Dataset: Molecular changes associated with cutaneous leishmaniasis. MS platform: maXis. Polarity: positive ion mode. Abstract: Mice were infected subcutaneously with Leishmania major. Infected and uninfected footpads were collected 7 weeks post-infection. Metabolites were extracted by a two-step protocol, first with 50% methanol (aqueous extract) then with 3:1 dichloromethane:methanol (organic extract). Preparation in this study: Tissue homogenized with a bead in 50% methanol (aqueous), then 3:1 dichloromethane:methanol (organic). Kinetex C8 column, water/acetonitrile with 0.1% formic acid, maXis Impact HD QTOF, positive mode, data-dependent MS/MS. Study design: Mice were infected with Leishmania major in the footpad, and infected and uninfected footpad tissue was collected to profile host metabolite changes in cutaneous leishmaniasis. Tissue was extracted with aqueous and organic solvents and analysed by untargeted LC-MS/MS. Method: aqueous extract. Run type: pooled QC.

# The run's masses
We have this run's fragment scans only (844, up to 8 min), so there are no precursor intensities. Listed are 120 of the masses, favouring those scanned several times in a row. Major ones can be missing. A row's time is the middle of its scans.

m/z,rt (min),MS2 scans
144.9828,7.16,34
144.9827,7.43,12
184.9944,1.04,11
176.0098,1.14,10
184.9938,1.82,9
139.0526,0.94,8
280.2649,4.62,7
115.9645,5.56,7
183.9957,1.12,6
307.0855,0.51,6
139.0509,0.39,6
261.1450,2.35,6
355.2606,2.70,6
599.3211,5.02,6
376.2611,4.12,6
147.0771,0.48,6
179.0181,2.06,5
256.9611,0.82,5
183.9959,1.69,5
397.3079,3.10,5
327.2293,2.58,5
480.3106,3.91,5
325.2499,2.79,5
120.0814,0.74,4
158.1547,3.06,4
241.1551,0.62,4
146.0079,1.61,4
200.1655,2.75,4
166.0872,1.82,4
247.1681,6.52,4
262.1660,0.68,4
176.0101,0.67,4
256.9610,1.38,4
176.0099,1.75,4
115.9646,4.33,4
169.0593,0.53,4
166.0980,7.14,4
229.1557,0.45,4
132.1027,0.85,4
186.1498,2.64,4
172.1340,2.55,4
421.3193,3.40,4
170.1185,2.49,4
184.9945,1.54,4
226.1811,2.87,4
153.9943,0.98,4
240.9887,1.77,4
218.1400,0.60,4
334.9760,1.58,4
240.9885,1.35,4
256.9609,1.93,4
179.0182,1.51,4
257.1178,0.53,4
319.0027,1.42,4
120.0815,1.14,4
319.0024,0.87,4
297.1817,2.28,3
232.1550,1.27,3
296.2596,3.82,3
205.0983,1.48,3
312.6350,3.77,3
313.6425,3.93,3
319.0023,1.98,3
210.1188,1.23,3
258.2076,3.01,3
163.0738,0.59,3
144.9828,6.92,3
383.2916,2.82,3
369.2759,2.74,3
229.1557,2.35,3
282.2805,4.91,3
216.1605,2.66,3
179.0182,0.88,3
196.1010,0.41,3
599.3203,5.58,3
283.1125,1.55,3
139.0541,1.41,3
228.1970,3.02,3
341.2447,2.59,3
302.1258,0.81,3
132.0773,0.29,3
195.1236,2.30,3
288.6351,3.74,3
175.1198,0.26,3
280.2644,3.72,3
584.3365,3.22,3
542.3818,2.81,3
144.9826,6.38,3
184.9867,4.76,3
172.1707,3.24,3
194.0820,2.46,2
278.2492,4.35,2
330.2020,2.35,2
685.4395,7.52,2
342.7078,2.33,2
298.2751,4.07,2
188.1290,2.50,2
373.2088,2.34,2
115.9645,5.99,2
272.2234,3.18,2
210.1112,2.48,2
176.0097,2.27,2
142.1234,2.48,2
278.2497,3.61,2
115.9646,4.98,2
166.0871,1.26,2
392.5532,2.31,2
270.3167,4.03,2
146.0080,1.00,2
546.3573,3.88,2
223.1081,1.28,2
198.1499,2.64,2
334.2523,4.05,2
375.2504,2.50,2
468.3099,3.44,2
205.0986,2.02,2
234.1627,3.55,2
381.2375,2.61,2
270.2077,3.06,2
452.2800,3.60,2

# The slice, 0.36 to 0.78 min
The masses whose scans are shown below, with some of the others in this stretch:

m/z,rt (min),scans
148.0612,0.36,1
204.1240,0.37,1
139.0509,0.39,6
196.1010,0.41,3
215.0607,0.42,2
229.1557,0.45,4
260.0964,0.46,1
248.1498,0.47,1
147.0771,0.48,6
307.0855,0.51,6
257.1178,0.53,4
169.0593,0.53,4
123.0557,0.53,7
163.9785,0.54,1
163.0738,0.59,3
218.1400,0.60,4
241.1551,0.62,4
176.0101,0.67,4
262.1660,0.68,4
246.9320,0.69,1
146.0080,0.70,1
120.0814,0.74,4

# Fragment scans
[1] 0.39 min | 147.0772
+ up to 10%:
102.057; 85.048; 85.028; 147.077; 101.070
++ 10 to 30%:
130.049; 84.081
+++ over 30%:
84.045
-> Glutamine, C5H10N2O3, [M+H]+, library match (level 2). SMILES N=C(O)CCC(N)C(=O)O

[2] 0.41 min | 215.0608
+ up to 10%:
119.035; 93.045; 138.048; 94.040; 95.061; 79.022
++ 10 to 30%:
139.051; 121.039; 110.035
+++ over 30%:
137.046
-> Tentative formulas, best first: C7H11N4O2S+, score 0.15.

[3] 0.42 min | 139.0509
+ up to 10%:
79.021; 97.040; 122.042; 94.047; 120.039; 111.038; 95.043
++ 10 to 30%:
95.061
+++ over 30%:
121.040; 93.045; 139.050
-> [M+H]+, C6H6N2O2, O=C(O)C=Cc1c[nH]cn1, Urocanic acid [level 2]

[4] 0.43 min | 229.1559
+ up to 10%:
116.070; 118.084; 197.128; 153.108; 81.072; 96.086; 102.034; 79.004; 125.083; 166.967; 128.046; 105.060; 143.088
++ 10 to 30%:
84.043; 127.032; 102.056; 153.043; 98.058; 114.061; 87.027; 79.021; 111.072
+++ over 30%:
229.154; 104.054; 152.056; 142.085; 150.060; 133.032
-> Precursor loses CH4O to 197.128. Small ions: 116.070 C5H10NO2+, 102.056 C4H8NO2+.

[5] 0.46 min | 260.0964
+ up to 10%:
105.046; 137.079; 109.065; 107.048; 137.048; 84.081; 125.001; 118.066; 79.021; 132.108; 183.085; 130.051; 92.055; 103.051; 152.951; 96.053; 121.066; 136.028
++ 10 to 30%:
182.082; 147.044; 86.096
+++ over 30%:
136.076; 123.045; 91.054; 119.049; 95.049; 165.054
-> Small ions: 86.096 C5H12N+, 84.081 C5H10N+. Tentative formulas, best first: C11H18NO4S+, score 0.26.

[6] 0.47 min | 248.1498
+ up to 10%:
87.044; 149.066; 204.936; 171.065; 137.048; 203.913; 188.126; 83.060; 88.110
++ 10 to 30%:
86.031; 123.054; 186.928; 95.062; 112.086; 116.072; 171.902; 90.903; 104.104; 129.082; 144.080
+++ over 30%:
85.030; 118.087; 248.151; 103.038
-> Tentatively the lipid CAR 4:0;O (C11H21NO5, [M+H]+).

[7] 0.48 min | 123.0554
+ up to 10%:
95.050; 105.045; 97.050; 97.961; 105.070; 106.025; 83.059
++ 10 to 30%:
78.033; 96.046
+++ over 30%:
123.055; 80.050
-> Fragments: 105.045 C6H5N2+, 96.046 C5H6NO+, 80.050 C5H6N+, 78.033 C5H4N+. Ion formula C6H7N2O+; adduct and structure open. Likely class: Pyridines and derivatives.

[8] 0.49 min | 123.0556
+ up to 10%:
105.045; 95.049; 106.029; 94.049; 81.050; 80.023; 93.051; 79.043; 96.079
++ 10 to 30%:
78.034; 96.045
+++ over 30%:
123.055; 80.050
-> Fragment formulas: 96.045 C5H6NO+, 80.050 C5H6N+, 78.034 C5H4N+. Ion formula C6H7N2O+; adduct and structure open. Likely class: Pyridines and derivatives.

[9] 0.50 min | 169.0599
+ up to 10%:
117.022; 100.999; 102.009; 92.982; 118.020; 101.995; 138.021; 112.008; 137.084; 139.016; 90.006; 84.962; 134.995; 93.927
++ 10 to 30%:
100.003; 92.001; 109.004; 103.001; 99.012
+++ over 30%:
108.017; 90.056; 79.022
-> Comes out with scan 1, and the two masses fit one molecule, C5H10N2O3, as [M+H]+ there and [M+Na]+ here. Tentatively Glutamine, NC(=O)CCC(N)C(=O)O (C5H10N2O3, [M+Na]+). This ion alone may not settle the call.

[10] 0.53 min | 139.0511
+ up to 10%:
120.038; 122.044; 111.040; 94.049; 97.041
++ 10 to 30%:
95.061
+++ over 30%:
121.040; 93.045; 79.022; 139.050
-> [M+H]+, C6H6N2O2, O=C(O)C=Cc1c[nH]cn1, Urocanic acid [level 2] Isomers are not excluded.

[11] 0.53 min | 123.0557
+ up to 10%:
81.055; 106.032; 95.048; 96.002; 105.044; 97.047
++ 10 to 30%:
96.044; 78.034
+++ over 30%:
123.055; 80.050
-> Ion formula C6H7N2O+; adduct and structure open. Likely class: Pyridines and derivatives.

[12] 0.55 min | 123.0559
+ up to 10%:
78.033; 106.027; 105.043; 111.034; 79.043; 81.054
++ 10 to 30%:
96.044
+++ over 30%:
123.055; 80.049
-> Nicotinamide, NC(=O)c1cccnc1; C6H6N2O, [M+H]+. No standard was run.
Candidates for C6H6N2O [M+H]+, with the chance of each:
  Nicotinamide, NC(=O)c1cccnc1, p=91%
  something else, p=9%

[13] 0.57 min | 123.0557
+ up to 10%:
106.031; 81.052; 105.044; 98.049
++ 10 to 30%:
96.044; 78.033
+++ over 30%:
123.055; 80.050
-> Fragment formulas: 96.044 C5H6NO+, 80.050 C5H6N+. Nicotinamide, NC(=O)c1cccnc1; C6H6N2O, [M+H]+. No standard was run. Likely class: Pyridines and derivatives.
Candidates for C6H6N2O [M+H]+, with the chance of each:
  Nicotinamide, NC(=O)c1cccnc1, p=90%
  something else, p=10%

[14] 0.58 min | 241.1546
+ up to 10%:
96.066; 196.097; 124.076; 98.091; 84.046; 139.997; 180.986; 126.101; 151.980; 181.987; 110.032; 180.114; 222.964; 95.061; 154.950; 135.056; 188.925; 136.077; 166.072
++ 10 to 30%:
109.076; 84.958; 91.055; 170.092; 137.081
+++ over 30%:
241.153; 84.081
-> Precursor loses C2H7N to 196.097. Small ions: 95.061 C5H7N2+, 84.081 C5H10N+, 84.046 C4H6NO+.

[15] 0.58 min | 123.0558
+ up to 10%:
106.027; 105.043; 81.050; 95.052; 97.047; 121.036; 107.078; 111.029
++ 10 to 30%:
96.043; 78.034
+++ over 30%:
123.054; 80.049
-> Nicotinamide, NC(=O)c1cccnc1; C6H6N2O, [M+H]+. No standard was run. Likely class: Pyridines and derivatives.
Candidates for C6H6N2O [M+H]+, with the chance of each:
  Nicotinamide, NC(=O)c1cccnc1, p=91%
  something else, p=9%

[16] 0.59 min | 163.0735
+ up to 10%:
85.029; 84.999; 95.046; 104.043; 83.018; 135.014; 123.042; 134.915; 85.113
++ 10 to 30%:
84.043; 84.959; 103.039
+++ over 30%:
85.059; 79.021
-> Small ions: 85.029 C4H5O2+.

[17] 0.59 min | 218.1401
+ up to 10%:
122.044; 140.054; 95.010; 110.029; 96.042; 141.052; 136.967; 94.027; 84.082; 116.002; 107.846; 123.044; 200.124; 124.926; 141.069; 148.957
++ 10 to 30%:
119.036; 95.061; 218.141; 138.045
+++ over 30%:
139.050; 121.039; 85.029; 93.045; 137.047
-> Assigned product ions: 85.029 C4H5O2+, 84.082 C5H10N+. Ion formula probably C10H20NO4+. Much of the strong signal is not assigned to this ion.

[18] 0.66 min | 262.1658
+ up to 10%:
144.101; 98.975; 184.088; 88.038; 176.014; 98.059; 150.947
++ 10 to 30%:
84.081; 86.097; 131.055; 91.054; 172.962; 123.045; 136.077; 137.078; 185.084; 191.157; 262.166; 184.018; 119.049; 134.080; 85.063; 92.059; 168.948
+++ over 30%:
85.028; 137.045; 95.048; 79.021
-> Fragments: 137.045 C4H9O5+, 95.048 C6H7O+, 85.028 C4H5O2+, 84.081 C5H10N+. Lipid: CAR 5:0;O (C12H23NO5, [M+H]+).

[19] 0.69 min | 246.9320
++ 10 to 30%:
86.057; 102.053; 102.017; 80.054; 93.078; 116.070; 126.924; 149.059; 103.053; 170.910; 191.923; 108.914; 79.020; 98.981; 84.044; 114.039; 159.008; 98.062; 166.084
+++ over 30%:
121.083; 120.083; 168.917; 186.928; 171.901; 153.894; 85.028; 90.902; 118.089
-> Precursor loses C2H5NO2 to 171.901.

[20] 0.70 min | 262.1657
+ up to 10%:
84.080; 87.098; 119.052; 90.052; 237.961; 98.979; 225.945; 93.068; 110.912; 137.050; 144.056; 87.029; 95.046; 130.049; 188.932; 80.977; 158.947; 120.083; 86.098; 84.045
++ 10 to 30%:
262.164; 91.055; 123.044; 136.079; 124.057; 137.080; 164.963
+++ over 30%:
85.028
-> Small ions: 86.098 C5H12N+, 84.080 C5H10N+, 84.045 C4H6NO+. Tentative formulas, best first: C12H24NO5+, score 0.37.

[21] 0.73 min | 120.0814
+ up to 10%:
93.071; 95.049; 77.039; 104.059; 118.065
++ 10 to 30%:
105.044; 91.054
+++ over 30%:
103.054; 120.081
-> Fragments: 103.054 C8H7+, 93.071 C7H9+, 91.054 C7H7+, 77.039 C6H5+. Ion formula C8H10N+; adduct and structure open.

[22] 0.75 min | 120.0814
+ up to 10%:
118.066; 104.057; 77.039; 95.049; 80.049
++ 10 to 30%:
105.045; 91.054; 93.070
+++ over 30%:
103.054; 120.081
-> Assigned product ions: 103.054 C8H7+, 93.070 C7H9+, 91.054 C7H7+. Ion formula C8H10N+; adduct and structure open.

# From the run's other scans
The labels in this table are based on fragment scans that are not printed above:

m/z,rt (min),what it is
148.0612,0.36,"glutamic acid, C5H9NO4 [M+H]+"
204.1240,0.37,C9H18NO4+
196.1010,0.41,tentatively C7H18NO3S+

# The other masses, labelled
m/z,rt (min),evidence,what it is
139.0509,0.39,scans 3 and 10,"putatively Urocanic acid, C6H6N2O2 [M+H]+"
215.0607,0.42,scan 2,unknown
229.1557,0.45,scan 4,unknown
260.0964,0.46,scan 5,unknown
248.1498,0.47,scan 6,"tentatively CAR 4:0;O, C11H21NO5 [M+H]+"
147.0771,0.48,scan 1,"putatively Glutamine, C5H10N2O3 [M+H]+"
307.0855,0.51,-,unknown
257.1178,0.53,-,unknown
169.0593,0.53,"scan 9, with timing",probably [M+Na]+ of the molecule that gives 147.0771 (putatively Glutamine)
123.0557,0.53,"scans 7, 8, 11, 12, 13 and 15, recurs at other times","Nicotinamide, C6H6N2O [M+H]+ (perhaps background, or a peak's tail)"
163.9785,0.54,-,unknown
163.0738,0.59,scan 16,unknown
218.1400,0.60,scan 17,tentatively C10H20NO4+ (the spectrum may be mixed)
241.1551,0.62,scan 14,unknown
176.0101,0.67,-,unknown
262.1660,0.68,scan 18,"CAR 5:0;O, C12H23NO5 [M+H]+"
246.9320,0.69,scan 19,unknown
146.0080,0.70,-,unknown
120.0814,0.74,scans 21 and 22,C8H10N+

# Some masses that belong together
- At 0.48 min, 2 masses probably come from one molecule, putatively Glutamine (C5H10N2O3): 147.0771 [M+H]+ and 169.0593 [M+Na]+.